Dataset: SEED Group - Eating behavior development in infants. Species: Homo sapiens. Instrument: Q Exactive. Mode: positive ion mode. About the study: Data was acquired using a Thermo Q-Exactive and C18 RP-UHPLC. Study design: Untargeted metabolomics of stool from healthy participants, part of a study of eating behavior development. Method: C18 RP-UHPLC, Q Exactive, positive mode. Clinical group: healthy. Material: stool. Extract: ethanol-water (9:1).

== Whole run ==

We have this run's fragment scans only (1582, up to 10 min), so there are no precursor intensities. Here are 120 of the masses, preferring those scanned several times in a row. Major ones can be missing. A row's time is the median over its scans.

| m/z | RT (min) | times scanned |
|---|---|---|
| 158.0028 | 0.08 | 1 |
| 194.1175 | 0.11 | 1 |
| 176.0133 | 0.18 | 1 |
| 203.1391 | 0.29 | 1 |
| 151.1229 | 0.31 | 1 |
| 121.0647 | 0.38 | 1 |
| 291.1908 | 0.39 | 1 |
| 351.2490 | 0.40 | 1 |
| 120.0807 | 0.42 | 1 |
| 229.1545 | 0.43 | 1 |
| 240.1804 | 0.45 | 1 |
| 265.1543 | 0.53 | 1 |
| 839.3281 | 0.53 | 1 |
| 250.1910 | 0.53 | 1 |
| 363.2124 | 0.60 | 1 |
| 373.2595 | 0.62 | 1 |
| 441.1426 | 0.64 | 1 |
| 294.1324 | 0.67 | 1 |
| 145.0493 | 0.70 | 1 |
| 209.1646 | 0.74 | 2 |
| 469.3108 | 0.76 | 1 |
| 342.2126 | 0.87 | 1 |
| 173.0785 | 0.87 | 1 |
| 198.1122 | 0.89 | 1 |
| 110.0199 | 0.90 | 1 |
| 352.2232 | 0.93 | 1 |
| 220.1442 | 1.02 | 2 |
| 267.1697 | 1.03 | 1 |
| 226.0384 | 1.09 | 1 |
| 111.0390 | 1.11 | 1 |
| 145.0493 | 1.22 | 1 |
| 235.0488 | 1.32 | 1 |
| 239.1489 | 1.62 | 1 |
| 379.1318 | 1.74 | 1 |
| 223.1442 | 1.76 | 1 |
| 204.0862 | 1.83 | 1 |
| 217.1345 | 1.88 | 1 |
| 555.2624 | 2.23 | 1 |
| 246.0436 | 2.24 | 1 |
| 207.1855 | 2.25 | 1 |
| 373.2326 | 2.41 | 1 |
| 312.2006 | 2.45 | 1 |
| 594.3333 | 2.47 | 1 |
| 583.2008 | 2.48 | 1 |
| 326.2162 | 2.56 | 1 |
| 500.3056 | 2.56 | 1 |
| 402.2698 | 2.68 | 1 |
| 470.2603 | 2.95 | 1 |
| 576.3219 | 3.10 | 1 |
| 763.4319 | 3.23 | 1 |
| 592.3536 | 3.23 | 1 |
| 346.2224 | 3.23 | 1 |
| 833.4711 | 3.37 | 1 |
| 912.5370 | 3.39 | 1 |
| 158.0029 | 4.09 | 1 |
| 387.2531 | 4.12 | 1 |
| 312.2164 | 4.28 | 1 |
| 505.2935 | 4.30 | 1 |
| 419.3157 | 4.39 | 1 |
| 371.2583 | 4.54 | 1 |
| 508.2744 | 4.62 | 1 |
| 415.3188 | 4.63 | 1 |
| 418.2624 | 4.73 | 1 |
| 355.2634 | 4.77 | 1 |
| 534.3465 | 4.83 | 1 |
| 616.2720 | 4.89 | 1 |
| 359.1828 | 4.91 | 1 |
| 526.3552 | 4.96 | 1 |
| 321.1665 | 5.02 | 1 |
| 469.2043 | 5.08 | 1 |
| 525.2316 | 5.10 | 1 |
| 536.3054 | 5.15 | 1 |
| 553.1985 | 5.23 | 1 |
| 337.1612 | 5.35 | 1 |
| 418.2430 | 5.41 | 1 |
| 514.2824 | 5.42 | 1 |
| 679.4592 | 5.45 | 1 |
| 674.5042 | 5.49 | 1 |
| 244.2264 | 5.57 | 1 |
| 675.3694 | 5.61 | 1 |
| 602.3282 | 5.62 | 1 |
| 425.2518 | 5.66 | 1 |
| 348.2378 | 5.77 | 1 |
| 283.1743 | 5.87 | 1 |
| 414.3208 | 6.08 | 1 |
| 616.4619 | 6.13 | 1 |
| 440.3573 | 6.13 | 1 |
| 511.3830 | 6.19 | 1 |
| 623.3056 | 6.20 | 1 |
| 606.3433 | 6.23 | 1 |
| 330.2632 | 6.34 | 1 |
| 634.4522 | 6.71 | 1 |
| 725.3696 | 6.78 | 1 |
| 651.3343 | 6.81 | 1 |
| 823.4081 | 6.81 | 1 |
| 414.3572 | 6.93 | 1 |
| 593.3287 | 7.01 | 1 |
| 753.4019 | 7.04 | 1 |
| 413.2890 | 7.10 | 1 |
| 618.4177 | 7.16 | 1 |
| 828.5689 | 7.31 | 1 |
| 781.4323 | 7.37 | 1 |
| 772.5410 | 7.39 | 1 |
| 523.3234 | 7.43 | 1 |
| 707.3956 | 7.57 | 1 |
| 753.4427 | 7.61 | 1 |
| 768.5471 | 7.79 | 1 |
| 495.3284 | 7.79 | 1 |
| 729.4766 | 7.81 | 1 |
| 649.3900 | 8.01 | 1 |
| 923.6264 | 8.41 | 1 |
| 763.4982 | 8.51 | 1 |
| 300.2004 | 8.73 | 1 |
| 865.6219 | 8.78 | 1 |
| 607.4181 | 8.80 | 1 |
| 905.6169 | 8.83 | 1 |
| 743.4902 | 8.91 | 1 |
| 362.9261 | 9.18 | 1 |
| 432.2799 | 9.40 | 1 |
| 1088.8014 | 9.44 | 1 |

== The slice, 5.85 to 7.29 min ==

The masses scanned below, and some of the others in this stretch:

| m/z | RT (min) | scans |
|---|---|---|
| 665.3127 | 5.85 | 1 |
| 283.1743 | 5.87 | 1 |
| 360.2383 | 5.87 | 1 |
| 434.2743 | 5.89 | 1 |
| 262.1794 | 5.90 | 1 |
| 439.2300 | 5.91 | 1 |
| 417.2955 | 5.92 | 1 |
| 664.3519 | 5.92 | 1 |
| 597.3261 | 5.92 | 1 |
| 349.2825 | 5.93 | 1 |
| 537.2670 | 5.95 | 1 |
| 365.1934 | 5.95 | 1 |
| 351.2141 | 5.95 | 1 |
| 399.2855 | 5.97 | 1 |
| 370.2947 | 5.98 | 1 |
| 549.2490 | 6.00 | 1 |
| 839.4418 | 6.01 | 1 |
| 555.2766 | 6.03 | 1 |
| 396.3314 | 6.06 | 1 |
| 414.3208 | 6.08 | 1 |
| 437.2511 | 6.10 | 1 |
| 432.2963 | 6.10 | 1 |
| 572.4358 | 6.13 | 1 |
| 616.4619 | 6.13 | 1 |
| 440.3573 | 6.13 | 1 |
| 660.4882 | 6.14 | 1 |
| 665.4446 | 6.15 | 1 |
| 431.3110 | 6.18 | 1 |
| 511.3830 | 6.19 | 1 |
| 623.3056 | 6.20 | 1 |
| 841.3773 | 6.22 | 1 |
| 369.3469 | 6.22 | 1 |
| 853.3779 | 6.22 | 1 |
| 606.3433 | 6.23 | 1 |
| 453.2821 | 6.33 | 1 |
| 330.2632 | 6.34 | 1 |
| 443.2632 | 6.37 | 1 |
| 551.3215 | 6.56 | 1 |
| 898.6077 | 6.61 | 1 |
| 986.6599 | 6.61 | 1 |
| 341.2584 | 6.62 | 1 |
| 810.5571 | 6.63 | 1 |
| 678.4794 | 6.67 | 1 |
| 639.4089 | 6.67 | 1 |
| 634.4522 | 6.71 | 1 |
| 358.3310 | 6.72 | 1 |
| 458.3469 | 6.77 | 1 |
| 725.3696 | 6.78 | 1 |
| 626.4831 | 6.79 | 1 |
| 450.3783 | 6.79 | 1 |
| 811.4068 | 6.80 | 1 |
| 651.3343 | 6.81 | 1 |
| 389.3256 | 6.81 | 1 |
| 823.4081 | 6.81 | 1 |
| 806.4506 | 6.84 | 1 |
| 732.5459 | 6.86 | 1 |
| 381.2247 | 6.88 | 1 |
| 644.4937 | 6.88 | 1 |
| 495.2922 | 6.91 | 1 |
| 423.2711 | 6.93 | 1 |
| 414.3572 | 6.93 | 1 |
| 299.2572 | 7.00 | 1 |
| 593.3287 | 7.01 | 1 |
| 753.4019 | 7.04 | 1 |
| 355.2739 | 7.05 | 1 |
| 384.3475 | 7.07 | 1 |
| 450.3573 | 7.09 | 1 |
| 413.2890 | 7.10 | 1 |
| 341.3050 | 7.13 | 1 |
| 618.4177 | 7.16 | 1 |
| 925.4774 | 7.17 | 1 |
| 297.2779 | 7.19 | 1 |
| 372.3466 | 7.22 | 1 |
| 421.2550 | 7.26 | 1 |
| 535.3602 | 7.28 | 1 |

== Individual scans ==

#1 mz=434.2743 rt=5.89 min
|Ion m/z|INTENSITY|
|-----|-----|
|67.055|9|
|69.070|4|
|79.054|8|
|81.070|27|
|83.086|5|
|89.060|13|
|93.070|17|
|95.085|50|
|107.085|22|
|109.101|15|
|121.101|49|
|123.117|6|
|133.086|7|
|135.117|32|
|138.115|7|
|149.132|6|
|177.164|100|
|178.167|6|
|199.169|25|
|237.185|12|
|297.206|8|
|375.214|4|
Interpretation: Ion C21H40NO8+, likely [M+NH4]+ of C21H36O8; structure open. Class: Carboxylic acids and derivatives.
Peaks:
- m/z 297.206 C17H29O4+
- m/z 237.185 C15H25O2+
- m/z 199.169 C12H23O2+
- m/z 177.164 C13H21+
- m/z 149.132 C11H17+
- m/z 135.117 C10H15+
- m/z 123.117 C9H15+
- m/z 121.101 C9H13+
- m/z 109.101 C8H13+
- m/z 107.085 C8H11+
- m/z 95.085 C7H11+
- m/z 93.070 C7H9+
- m/z 89.060 C4H9O2+
- m/z 83.086 C6H11+
- m/z 81.070 C6H9+
- m/z 79.054 C6H7+
- m/z 69.070 C5H9+
- m/z 67.055 C5H7+

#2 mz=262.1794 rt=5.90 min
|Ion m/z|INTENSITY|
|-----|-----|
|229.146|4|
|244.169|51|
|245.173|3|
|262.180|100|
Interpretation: Ion C16H24NO2+, likely [M+H]+ of C16H23NO2; structure open.
Peaks:
- m/z 262.180 precursor
- m/z 244.169 C16H22NO+ (loss of H2O)

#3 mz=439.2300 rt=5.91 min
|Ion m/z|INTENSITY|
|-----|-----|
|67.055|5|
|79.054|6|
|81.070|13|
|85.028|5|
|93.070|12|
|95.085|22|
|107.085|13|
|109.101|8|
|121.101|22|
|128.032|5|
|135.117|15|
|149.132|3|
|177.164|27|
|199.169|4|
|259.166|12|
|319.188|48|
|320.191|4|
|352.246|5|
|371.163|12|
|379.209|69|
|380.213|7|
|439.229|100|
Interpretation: Comes out with scan 1, and together they fit one molecule, C21H36O8, as [M+NH4]+ there and [M+Na]+ here. That would make the ion C21H36NaO8+.
Peaks:
- m/z 439.229 precursor
- m/z 379.209 C19H32NaO6+ (loss of C2H4O2)
- m/z 319.188 C17H28NaO4+
- m/z 259.166 C15H24NaO2+
- m/z 199.169 C12H23O2+
- m/z 177.164 C13H21+
- m/z 149.132 C11H17+
- m/z 135.117 C10H15+
- m/z 121.101 C9H13+
- m/z 109.101 C8H13+
- m/z 107.085 C8H11+
- m/z 95.085 C7H11+
- m/z 93.070 C7H9+
- m/z 85.028 C4H5O2+
- m/z 81.070 C6H9+
- m/z 79.054 C6H7+
- m/z 67.055 C5H7+

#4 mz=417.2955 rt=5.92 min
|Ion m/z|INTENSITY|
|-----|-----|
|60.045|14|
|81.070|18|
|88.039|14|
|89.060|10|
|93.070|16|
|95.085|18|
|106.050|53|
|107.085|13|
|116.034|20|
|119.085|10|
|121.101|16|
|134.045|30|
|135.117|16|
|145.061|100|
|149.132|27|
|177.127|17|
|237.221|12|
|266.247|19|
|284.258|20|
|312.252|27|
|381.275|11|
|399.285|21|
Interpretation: Ion C21H41N2O6+, likely [M+H]+ of C21H40N2O6; structure open. Class: Carboxylic acids and derivatives.
Structure candidates for C21H40N2O6 [M+H]+, most likely first:
- CCCCCCCCCCCCCC(O)CC(=O)NCC(=O)NC(CO)C(=O)O (in silico): 0.15
- CC(C)CCCCCCCCCCC(O)CC(=O)NCC(=O)NC(CO)C(=O)O (in silico): 0.06
- not listed: 0.79
Peaks:
- m/z 399.285 C21H39N2O5+ (loss of H2O)
- m/z 381.275 C21H37N2O4+ (loss of 2 H2O)
- m/z 312.252 C18H34NO3+
- m/z 284.258 C17H34NO2+
- m/z 266.247 C17H32NO+
- m/z 237.221 C16H29O+
- m/z 177.127 C12H17O+
- m/z 149.132 C11H17+
- m/z 145.061 C5H9N2O3+
- m/z 135.117 C10H15+
- m/z 134.045 C4H8NO4+
- m/z 121.101 C9H13+
- m/z 119.085 C9H11+
- m/z 116.034 C4H6NO3+
- m/z 107.085 C8H11+
- m/z 106.050 C3H8NO3+
- m/z 95.085 C7H11+
- m/z 93.070 C7H9+
- m/z 88.039 C3H6NO2+
- m/z 81.070 C6H9+
- m/z 60.045 C2H6NO+

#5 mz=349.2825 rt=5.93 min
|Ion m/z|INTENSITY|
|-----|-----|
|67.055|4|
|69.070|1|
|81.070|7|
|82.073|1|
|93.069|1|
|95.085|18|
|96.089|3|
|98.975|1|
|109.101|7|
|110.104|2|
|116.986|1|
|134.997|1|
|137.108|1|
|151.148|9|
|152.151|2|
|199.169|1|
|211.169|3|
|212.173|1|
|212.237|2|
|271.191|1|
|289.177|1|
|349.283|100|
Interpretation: Ion C19H38N2NaO2+, likely [M+Na]+ of C19H38N2O2; structure open. Class: Carboximidic acids and derivatives. Another ion of the same compound would help confirm this.
Peaks:
- m/z 349.283 precursor
- m/z 212.237 C14H30N+
- m/z 211.169 C13H23O2+
- m/z 199.169 C12H23O2+
- m/z 151.148 C11H19+
- m/z 137.108 C8H13N2+
- m/z 109.101 C8H13+
- m/z 95.085 C7H11+
- m/z 93.069 C7H9+
- m/z 81.070 C6H9+
- m/z 69.070 C5H9+
- m/z 67.055 C5H7+

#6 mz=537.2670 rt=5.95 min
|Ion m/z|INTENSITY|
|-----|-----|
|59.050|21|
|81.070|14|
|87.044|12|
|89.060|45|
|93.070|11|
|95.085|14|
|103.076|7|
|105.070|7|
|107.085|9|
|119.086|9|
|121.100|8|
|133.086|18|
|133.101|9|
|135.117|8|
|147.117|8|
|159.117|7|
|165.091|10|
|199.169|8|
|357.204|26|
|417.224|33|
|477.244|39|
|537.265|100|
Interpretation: Ion C26H42NaO10+, likely [M+Na]+ of C26H42O10; structure open.
Peaks:
- m/z 537.265 precursor
- m/z 477.244 C24H38NaO8+ (loss of C2H4O2)
- m/z 417.224 C22H34NaO6+
- m/z 357.204 C20H30NaO4+
- m/z 199.169 C12H23O2+
- m/z 165.091 C10H13O2+
- m/z 159.117 C12H15+
- m/z 147.117 C11H15+
- m/z 135.117 C10H15+
- m/z 121.100 C9H13+
- m/z 119.086 C9H11+
- m/z 107.085 C8H11+
- m/z 105.070 C8H9+
- m/z 103.076 C5H11O2+
- m/z 95.085 C7H11+
- m/z 93.070 C7H9+
- m/z 89.060 C4H9O2+
- m/z 87.044 C4H7O2+
- m/z 81.070 C6H9+
- m/z 59.050 C3H7O+

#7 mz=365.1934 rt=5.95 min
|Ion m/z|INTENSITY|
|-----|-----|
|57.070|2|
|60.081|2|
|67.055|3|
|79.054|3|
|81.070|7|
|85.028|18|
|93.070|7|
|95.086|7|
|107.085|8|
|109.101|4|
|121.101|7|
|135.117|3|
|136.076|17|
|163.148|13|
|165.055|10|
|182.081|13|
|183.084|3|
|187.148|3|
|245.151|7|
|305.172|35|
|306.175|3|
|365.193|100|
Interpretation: Ion C18H30NaO6+, likely [M+Na]+ of C18H30O6; structure open.
Structure candidates for C18H30O6 [M+Na]+, most likely first:
- (5,9-diacetyloxycyclododecyl) acetate, CC(=O)OC1CCCC(OC(C)=O)CCCC(OC(C)=O)CCC1: 0.24
- not listed: 0.76
Peaks:
- m/z 365.193 precursor
- m/z 305.172 C16H26NaO4+ (loss of C2H4O2)
- m/z 245.151 C14H22NaO2+
- m/z 187.148 C14H19+
- m/z 165.055 C9H9O3+
- m/z 163.148 C12H19+
- m/z 135.117 C10H15+
- m/z 121.101 C9H13+
- m/z 109.101 C8H13+
- m/z 107.085 C8H11+
- m/z 95.086 C7H11+
- m/z 93.070 C7H9+
- m/z 85.028 C4H5O2+
- m/z 81.070 C6H9+
- m/z 79.054 C6H7+
- m/z 67.055 C5H7+
- m/z 57.070 C4H9+

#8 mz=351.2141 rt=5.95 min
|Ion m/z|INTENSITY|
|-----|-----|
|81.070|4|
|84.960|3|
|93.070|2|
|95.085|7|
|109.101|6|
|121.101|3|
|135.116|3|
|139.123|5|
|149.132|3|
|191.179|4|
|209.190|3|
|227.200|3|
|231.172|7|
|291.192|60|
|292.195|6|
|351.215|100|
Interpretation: Ion C18H32NaO5+, likely [M+Na]+ of C18H32O5; structure open.
Peaks:
- m/z 351.215 precursor
- m/z 291.192 C16H28NaO3+ (loss of C2H4O2)
- m/z 231.172 C14H24NaO+
- m/z 227.200 C14H27O2+
- m/z 209.190 C14H25O+
- m/z 191.179 C14H23+
- m/z 149.132 C11H17+
- m/z 135.116 C10H15+
- m/z 121.101 C9H13+
- m/z 109.101 C8H13+
- m/z 95.085 C7H11+
- m/z 93.070 C7H9+
- m/z 81.070 C6H9+

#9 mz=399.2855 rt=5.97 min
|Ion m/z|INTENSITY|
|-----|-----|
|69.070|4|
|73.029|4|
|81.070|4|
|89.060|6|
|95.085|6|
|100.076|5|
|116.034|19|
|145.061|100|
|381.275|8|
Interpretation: Elutes with scan 4, and together they fit one molecule, C21H40N2O6, as [M+H]+ there and [M+H-H2O]+ here. The ion is then C21H39N2O5+.
Peaks:
- m/z 381.275 C21H37N2O4+ (loss of H2O)
- m/z 145.061 C5H9N2O3+
- m/z 116.034 C4H6NO3+
- m/z 100.076 C5H10NO+
- m/z 95.085 C7H11+
- m/z 81.070 C6H9+
- m/z 73.029 C3H5O2+
- m/z 69.070 C5H9+

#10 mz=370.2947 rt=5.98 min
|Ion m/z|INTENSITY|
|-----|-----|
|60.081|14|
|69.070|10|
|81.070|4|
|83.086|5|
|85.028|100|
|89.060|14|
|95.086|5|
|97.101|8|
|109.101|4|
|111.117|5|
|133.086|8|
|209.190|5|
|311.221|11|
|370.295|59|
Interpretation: acylcarnitine; CAR 14:1; C21H39NO4; [M+H]+. The chain is known only by its carbons and double bonds.
Peaks:
- m/z 370.295 precursor
- m/z 311.221 C18H31O4+ (loss of C3H9N)
- m/z 209.190 C14H25O+
- m/z 111.117 C8H15+
- m/z 109.101 C8H13+
- m/z 97.101 C7H13+
- m/z 95.086 C7H11+
- m/z 85.028 C4H5O2+
- m/z 83.086 C6H11+
- m/z 81.070 C6H9+
- m/z 69.070 C5H9+
- m/z 60.081 C3H10N+

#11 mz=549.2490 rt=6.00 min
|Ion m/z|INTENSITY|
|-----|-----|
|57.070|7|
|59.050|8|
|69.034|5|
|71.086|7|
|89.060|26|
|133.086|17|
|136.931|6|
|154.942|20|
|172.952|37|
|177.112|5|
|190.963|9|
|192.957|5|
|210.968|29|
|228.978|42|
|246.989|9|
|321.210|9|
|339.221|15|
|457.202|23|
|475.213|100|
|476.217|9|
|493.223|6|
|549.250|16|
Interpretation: Low-mass fragments fit 89.060 C4H9O2+, 71.086 C5H11+, 69.034 C4H5O+, 59.050 C3H7O+, 57.070 C4H9+. Possible markers: 89.060 (polyethylene glycol unit). Formula candidates: C27H42NaO8S+ 0.23. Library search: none.

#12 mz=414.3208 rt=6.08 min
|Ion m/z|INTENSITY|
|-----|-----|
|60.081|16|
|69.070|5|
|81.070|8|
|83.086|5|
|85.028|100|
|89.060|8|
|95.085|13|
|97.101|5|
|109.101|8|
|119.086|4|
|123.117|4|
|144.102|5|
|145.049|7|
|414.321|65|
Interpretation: [M+H]+ of CAR 16:1;O, C23H43NO5 (rule-based lipid annotation). Only the carbons, unsaturation and extra oxygens of the chain are known.
Peaks:
- m/z 414.321 precursor
- m/z 145.049 C6H9O4+
- m/z 144.102 C7H14NO2+
- m/z 123.117 C9H15+
- m/z 119.086 C9H11+
- m/z 109.101 C8H13+
- m/z 97.101 C7H13+
- m/z 95.085 C7H11+
- m/z 85.028 C4H5O2+
- m/z 83.086 C6H11+
- m/z 81.070 C6H9+
- m/z 69.070 C5H9+
- m/z 60.081 C3H10N+

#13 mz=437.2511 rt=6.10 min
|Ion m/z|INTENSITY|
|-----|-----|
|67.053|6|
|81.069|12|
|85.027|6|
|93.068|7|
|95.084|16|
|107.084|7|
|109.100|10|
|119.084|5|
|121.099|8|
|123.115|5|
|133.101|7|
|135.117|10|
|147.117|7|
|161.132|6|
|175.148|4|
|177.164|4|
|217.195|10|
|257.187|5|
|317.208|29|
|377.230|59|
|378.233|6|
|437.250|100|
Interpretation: Ion C22H38NaO7+, likely [M+Na]+ of C22H38O7; structure open.
Peaks:
- m/z 437.250 precursor
- m/z 377.230 C20H34NaO5+ (loss of C2H4O2)
- m/z 317.208 C18H30NaO3+
- m/z 257.187 C16H26NaO+
- m/z 217.195 C16H25+
- m/z 177.164 C13H21+
- m/z 175.148 C13H19+
- m/z 161.132 C12H17+
- m/z 147.117 C11H15+
- m/z 135.117 C10H15+
- m/z 67.053 C5H7+

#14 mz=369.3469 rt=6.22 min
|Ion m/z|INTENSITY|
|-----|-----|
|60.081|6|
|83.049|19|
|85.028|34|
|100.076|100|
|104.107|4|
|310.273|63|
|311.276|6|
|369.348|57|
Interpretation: The ion is C22H45N2O2+.
Peaks:
- m/z 369.348 precursor
- m/z 310.273 C19H36NO2+ (loss of C3H9N)
- m/z 104.107 C5H14NO+
- m/z 100.076 C5H10NO+
- m/z 85.028 C4H5O2+
- m/z 83.049 C5H7O+
- m/z 60.081 C3H10N+

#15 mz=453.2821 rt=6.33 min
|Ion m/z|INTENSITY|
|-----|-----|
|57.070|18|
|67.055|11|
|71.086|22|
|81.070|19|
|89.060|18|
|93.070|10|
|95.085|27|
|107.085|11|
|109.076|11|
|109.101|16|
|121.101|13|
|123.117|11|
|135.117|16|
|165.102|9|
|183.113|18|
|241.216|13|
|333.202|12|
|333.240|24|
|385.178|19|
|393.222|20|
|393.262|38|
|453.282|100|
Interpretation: Neutral losses: C2H4O2 to 393.262. Low-mass fragments fit 135.117 C10H15+, 123.117 C9H15+, 121.101 C9H13+, 109.101 C8H13+, 109.076 C6H9N2+, 107.085 C8H11+, 95.085 C7H11+, 93.070 C7H9+, 89.060 C4H9O2+, 81.070 C6H9+, 71.086 C5H11+, 67.055 C5H7+, 57.070 C4H9+. Possible markers: 89.060 (polyethylene glycol unit). No formula scored well. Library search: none.

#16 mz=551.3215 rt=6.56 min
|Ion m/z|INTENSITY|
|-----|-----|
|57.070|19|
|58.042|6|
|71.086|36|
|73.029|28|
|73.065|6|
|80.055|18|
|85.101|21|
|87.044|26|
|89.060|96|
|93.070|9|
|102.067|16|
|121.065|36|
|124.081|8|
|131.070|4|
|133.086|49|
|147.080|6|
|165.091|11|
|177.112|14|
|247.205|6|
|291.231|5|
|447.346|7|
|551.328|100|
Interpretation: Formula candidates: C30H47O9+ 0.77. If C30H47O9+: fragments: 291.231 C19H31O2+, 247.205 C17H27O+, 177.112 C8H17O4+, 165.091 C10H13O2+, 147.080 C10H11O+, 131.070 C6H11O3+, 121.065 C8H9O+, 93.070 C7H9+, 89.060 C4H9O2+, 87.044 C4H7O2+, 85.101 C6H13+, 73.065 C4H9O+, 73.029 C3H5O2+, 71.086 C5H11+, 57.070 C4H9+. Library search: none.

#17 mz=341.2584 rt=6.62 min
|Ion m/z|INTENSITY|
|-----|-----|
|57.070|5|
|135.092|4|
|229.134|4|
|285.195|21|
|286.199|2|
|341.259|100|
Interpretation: The ion is C22H33N2O+.
Structure candidates for C22H32N2O [M+H]+, most likely first:
- CC(C)(C)c1cc(-c2cnc3n2CCCCC3)cc(C(C)(C)C)c1O: 0.13
- 4-(4-amino-2,5-dimethylanilino)-2,6-ditert-butylphenol, Cc1cc(Nc2cc(C(C)(C)C)c(O)c(C(C)(C)C)c2)c(C)cc1N: 0.06
- not listed: 0.81
Peaks:
- m/z 341.259 precursor
- m/z 285.195 C18H25N2O+ (loss of C4H8)
- m/z 229.134 C14H17N2O+
- m/z 135.092 C8H11N2+
- m/z 57.070 C4H9+

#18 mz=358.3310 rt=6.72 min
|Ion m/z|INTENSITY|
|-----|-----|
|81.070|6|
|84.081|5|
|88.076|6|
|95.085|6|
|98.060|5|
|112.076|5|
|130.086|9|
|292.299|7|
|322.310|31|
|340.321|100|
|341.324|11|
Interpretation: Ion C21H44NO3+, likely [M+H]+ of C21H43NO3; structure open.
Peaks:
- m/z 340.321 C21H42NO2+ (loss of H2O)
- m/z 322.310 C21H40NO+ (loss of 2 H2O)
- m/z 292.299 C20H38N+
- m/z 130.086 C6H12NO2+
- m/z 112.076 C6H10NO+
- m/z 98.060 C5H8NO+
- m/z 95.085 C7H11+
- m/z 88.076 C4H10NO+
- m/z 84.081 C5H10N+
- m/z 81.070 C6H9+

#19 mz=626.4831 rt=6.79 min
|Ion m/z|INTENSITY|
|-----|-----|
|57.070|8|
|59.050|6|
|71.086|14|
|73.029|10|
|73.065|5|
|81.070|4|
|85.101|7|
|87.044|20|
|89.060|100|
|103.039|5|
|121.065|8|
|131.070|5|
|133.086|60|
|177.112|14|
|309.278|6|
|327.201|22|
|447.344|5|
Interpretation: Ion formula probably C32H68NO10+.
Peaks:
- m/z 327.201 C14H31O8+
- m/z 309.278 C20H37O2+
- m/z 177.112 C8H17O4+
- m/z 131.070 C6H11O3+
- m/z 121.065 C8H9O+
- m/z 103.039 C4H7O3+
- m/z 89.060 C4H9O2+
- m/z 87.044 C4H7O2+
- m/z 85.101 C6H13+
- m/z 81.070 C6H9+
- m/z 73.065 C4H9O+
- m/z 73.029 C3H5O2+
- m/z 71.086 C5H11+
- m/z 59.050 C3H7O+
- m/z 57.070 C4H9+

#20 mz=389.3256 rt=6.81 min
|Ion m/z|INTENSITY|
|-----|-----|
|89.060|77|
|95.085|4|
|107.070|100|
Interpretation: Tentatively 2-(2-hydroxyethoxy)ethyl 12-hydroxyoctadecanoate, CCCCCCC(O)CCCCCCCCCCC(=O)OCCOCCO or a related isomer (C22H44O5, [M+H]+). Class: Fatty Acyls.
Structure candidates for C22H44O5 [M+H]+, most likely first:
- 2-(2-hydroxyethoxy)ethyl 12-hydroxyoctadecanoate, CCCCCCC(O)CCCCCCCCCCC(=O)OCCOCCO: 0.30
- CCCCCCCCC(O)CCCCCCCCC(=O)OCCOCCO (in silico): 0.03
- not listed: 0.67
Peaks:
- m/z 107.070 C4H11O3+
- m/z 95.085 C7H11+

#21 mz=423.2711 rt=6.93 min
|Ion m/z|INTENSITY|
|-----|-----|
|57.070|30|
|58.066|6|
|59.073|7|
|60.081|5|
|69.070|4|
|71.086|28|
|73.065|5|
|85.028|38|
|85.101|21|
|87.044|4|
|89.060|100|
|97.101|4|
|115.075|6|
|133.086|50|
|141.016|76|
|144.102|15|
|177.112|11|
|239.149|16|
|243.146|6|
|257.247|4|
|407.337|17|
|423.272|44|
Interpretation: Ion C22H40NaO6+, likely [M+Na]+ of C22H40O6; structure open.
Peaks:
- m/z 423.272 precursor
- m/z 257.247 C16H33O2+
- m/z 239.149 C10H23O6+
- m/z 141.016 C4H6NaO4+
- m/z 115.075 C6H11O2+
- m/z 97.101 C7H13+
- m/z 87.044 C4H7O2+
- m/z 85.101 C6H13+
- m/z 85.028 C4H5O2+
- m/z 73.065 C4H9O+
- m/z 71.086 C5H11+
- m/z 69.070 C5H9+
- m/z 57.070 C4H9+

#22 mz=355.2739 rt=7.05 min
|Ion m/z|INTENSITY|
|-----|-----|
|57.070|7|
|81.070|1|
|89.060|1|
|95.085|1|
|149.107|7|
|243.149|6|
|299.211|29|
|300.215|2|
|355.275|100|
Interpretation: Ion C23H35N2O+, likely [M+H]+ of C23H34N2O; structure open.
Peaks:
- m/z 355.275 precursor
- m/z 299.211 C19H27N2O+ (loss of C4H8)
- m/z 243.149 C15H19N2O+
- m/z 149.107 C9H13N2+
- m/z 95.085 C7H11+
- m/z 81.070 C6H9+
- m/z 57.070 C4H9+

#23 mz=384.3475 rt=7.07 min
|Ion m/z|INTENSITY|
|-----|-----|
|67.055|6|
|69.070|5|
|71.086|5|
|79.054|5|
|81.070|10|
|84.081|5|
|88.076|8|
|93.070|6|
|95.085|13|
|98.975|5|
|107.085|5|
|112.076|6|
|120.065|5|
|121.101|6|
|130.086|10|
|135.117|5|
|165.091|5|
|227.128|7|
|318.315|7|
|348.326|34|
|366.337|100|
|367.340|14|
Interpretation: Ion C23H46NO3+, likely [M+H]+ of C23H45NO3; structure open.
Peaks:
- m/z 366.337 C23H44NO2+ (loss of H2O)
- m/z 348.326 C23H42NO+ (loss of 2 H2O)
- m/z 318.315 C22H40N+
- m/z 165.091 C10H13O2+
- m/z 135.117 C10H15+
- m/z 130.086 C6H12NO2+
- m/z 121.101 C9H13+
- m/z 120.065 C4H10NO3+
- m/z 112.076 C6H10NO+
- m/z 107.085 C8H11+
- m/z 95.085 C7H11+
- m/z 93.070 C7H9+
- m/z 88.076 C4H10NO+
- m/z 84.081 C5H10N+
- m/z 81.070 C6H9+
- m/z 79.054 C6H7+
- m/z 71.086 C5H11+
- m/z 69.070 C5H9+
- m/z 67.055 C5H7+

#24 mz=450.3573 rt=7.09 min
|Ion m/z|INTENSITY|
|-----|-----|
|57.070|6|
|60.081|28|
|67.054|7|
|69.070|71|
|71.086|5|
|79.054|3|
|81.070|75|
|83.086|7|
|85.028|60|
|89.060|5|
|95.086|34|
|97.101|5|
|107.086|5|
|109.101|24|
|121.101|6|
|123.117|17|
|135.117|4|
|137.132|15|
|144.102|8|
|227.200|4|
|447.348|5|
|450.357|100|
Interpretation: Fragments are those of a acylcarnitine. Mass fits CAR 20:3, C27H47NO4, as [M+H]+.
Peaks:
- m/z 227.200 C14H27O2+
- m/z 144.102 C7H14NO2+
- m/z 137.132 C10H17+
- m/z 135.117 C10H15+
- m/z 123.117 C9H15+
- m/z 121.101 C9H13+
- m/z 109.101 C8H13+
- m/z 107.086 C8H11+
- m/z 97.101 C7H13+
- m/z 95.086 C7H11+
- m/z 85.028 C4H5O2+
- m/z 83.086 C6H11+
- m/z 81.070 C6H9+
- m/z 79.054 C6H7+
- m/z 71.086 C5H11+
- m/z 69.070 C5H9+
- m/z 67.054 C5H7+
- m/z 60.081 C3H10N+
- m/z 57.070 C4H9+

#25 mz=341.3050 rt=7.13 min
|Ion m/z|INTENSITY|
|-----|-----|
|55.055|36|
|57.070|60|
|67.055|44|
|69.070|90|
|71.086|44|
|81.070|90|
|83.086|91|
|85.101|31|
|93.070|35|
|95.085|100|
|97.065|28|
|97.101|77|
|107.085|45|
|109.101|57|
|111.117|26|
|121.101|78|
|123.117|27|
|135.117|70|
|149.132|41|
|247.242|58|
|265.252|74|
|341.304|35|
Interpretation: The ion is C21H41O3+.
Peaks:
- m/z 341.304 precursor
- m/z 265.252 C18H33O+ (loss of C3H8O2)
- m/z 247.242 C18H31+
- m/z 149.132 C11H17+
- m/z 135.117 C10H15+
- m/z 123.117 C9H15+
- m/z 121.101 C9H13+
- m/z 111.117 C8H15+
- m/z 109.101 C8H13+
- m/z 107.085 C8H11+
- m/z 97.101 C7H13+
- m/z 97.065 C6H9O+
- m/z 95.085 C7H11+
- m/z 93.070 C7H9+
- m/z 85.101 C6H13+
- m/z 83.086 C6H11+
- m/z 81.070 C6H9+
- m/z 71.086 C5H11+
- m/z 69.070 C5H9+
- m/z 67.055 C5H7+
- m/z 57.070 C4H9+
- m/z 55.055 C4H7+

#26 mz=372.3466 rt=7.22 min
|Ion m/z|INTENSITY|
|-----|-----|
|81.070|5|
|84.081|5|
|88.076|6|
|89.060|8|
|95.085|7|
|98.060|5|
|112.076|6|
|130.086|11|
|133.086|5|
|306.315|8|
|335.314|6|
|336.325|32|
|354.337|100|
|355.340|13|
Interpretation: Ion C22H46NO3+, likely [M+H]+ of C22H45NO3; structure open.
Peaks:
- m/z 354.337 C22H44NO2+ (loss of H2O)
- m/z 336.325 C22H42NO+ (loss of 2 H2O)
- m/z 306.315 C21H40N+
- m/z 130.086 C6H12NO2+
- m/z 112.076 C6H10NO+
- m/z 98.060 C5H8NO+
- m/z 95.085 C7H11+
- m/z 88.076 C4H10NO+
- m/z 84.081 C5H10N+
- m/z 81.070 C6H9+

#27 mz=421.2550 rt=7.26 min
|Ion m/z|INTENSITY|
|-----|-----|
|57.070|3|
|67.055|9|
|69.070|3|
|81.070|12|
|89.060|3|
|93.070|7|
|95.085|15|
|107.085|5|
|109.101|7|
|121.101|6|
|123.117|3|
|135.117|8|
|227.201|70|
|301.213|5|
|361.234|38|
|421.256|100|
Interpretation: Ion C22H38NaO6+, likely [M+Na]+ of C22H38O6; structure open.
Peaks:
- m/z 421.256 precursor
- m/z 361.234 C20H34NaO4+ (loss of C2H4O2)
- m/z 301.213 C18H30NaO2+
- m/z 227.201 C14H27O2+
- m/z 135.117 C10H15+
- m/z 123.117 C9H15+
- m/z 121.101 C9H13+
- m/z 109.101 C8H13+
- m/z 107.085 C8H11+
- m/z 95.085 C7H11+
- m/z 93.070 C7H9+
- m/z 81.070 C6H9+
- m/z 69.070 C5H9+
- m/z 67.055 C5H7+
- m/z 57.070 C4H9+

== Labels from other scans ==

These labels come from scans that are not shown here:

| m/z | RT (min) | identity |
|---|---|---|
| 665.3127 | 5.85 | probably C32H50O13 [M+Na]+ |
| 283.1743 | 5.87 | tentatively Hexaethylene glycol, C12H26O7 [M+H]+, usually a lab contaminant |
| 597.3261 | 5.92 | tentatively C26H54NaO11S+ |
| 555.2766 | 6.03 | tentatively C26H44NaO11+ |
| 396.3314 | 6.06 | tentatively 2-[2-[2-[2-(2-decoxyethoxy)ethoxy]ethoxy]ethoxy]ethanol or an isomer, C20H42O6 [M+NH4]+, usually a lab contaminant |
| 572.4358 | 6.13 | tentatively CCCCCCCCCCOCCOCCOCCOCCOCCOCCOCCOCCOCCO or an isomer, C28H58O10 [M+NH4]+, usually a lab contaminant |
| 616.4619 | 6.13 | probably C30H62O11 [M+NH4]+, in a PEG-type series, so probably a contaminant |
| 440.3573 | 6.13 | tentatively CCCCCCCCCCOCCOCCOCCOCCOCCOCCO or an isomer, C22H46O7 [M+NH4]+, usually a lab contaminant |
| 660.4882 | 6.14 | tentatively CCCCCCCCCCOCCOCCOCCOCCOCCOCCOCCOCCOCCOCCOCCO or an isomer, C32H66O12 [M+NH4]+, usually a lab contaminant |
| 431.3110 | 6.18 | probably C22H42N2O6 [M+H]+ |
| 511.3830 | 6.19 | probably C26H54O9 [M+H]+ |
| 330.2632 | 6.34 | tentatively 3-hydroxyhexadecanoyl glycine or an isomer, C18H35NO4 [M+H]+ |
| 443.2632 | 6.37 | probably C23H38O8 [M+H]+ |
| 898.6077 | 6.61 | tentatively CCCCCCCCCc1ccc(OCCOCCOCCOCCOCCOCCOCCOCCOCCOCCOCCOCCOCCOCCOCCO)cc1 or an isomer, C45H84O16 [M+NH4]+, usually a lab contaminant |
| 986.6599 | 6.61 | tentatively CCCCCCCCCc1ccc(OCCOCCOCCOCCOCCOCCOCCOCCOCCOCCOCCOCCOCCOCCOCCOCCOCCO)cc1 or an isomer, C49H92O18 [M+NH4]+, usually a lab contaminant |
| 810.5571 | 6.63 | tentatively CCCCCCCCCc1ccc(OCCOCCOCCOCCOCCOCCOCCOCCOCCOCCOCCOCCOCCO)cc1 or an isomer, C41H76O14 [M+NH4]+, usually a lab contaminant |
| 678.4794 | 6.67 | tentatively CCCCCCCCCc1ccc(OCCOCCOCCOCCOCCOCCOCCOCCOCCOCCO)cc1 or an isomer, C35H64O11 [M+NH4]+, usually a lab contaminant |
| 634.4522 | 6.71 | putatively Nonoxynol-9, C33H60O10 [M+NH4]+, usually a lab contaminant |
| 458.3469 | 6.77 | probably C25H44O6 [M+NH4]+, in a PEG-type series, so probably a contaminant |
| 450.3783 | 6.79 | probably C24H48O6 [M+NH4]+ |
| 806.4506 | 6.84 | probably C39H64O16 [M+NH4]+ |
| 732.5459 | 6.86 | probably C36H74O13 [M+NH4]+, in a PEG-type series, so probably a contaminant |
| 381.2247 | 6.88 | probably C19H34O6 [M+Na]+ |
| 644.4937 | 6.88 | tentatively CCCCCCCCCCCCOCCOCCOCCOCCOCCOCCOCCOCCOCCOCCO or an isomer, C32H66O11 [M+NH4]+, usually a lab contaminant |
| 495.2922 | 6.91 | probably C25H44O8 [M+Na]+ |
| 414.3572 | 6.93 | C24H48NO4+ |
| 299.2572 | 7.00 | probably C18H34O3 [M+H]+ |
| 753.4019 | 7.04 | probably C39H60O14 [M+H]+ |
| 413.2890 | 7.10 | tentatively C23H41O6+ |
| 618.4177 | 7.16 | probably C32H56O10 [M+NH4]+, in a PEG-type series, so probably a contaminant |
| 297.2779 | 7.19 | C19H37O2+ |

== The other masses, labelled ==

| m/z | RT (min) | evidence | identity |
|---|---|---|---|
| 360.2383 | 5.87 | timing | probably [M+NH4]+ of the molecule that gives 365.1934 (C18H30O6) |
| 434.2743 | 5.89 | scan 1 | probably C21H36O8 [M+NH4]+ |
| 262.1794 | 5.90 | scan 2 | probably C16H23NO2 [M+H]+ |
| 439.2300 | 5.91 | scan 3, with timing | probably [M+Na]+ of the molecule that gives 434.2743 (C21H36O8) |
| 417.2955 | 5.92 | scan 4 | probably C21H40N2O6 [M+H]+ |
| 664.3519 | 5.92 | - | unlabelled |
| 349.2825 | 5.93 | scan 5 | probably C19H38N2O2 [M+Na]+ |
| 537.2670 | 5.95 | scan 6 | probably C26H42O10 [M+Na]+ |
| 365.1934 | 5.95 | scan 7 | probably C18H30O6 [M+Na]+ |
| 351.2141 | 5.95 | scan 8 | probably C18H32O5 [M+Na]+ |
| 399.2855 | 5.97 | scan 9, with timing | probably [M+H-H2O]+ of the molecule that gives 417.2955 (C21H40N2O6) |
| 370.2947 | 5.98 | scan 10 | CAR 14:1, C21H39NO4 [M+H]+ |
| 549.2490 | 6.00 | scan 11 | unlabelled |
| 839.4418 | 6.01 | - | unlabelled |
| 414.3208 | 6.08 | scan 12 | CAR 16:1;O, C23H43NO5 [M+H]+ |
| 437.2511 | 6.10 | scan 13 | probably C22H38O7 [M+Na]+ |
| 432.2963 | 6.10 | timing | probably [M+NH4]+ of the molecule that gives 437.2511 (C22H38O7) |
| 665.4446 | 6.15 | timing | probably [M+Na]+ of the molecule that gives 660.4882 (tentatively CCCCCCCCCCOCCOCCOCCOCCOCCOCCOCCOCCOCCOCCOCCO or an isomer), usually a lab contaminant |
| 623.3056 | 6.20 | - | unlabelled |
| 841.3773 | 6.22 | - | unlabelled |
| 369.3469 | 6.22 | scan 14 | C22H45N2O2+ |
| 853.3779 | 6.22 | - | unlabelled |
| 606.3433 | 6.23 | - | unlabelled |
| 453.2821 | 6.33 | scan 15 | unlabelled |
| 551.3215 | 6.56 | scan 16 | unlabelled |
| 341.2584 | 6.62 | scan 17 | C22H33N2O+ |
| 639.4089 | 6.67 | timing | probably [M+Na]+ of the molecule that gives 634.4522 (putatively Nonoxynol-9), usually a lab contaminant |
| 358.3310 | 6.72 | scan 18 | probably C21H43NO3 [M+H]+ |
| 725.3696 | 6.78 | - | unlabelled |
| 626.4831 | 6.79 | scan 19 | tentatively C32H68NO10+ |
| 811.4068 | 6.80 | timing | probably [M+Na]+ of the molecule that gives 806.4506 (C39H64O16) |
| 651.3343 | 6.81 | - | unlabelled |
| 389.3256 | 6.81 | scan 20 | tentatively 2-(2-hydroxyethoxy)ethyl 12-hydroxyoctadecanoate or an isomer, C22H44O5 [M+H]+, usually a lab contaminant |
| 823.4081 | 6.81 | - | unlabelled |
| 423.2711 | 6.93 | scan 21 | probably C22H40O6 [M+Na]+ |
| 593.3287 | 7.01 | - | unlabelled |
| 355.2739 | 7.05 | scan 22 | probably C23H34N2O [M+H]+ |
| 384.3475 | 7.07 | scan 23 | probably C23H45NO3 [M+H]+ |
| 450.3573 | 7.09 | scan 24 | CAR 20:3, C27H47NO4 [M+H]+ |
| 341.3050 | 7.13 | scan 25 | C21H41O3+ |
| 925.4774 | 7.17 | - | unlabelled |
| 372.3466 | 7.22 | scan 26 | probably C22H45NO3 [M+H]+ |
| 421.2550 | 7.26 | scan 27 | probably C22H38O6 [M+Na]+ |
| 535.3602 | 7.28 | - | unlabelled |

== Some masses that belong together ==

- At 5.89 min, 2 masses probably come from one molecule, C21H36O8: 434.2743 [M+NH4]+ and 439.2300 [M+Na]+.
- At 5.92 min, 2 masses probably come from one molecule, C21H40N2O6: 417.2955 [M+H]+ and 399.2855 [M+H-H2O]+.
- At 5.95 min, 2 masses probably come from one molecule, C18H30O6: 365.1934 [M+Na]+ and 360.2383 [M+NH4]+.
- At 6.10 min, 2 masses probably come from one molecule, C22H38O7: 437.2511 [M+Na]+ and 432.2963 [M+NH4]+.
- At 6.14 min, 2 masses probably come from one molecule, tentatively CCCCCCCCCCOCCOCCOCCOCCOCCOCCOCCOCCOCCOCCOCCO or an isomer (C32H66O12), usually a lab contaminant: 660.4882 [M+NH4]+ and 665.4446 [M+Na]+.
- At 6.71 min, 2 masses probably come from one molecule, putatively Nonoxynol-9 (C33H60O10), usually a lab contaminant: 634.4522 [M+NH4]+ and 639.4089 [M+Na]+.
- At 6.84 min, 2 masses probably come from one molecule, C39H64O16: 806.4506 [M+NH4]+ and 811.4068 [M+Na]+.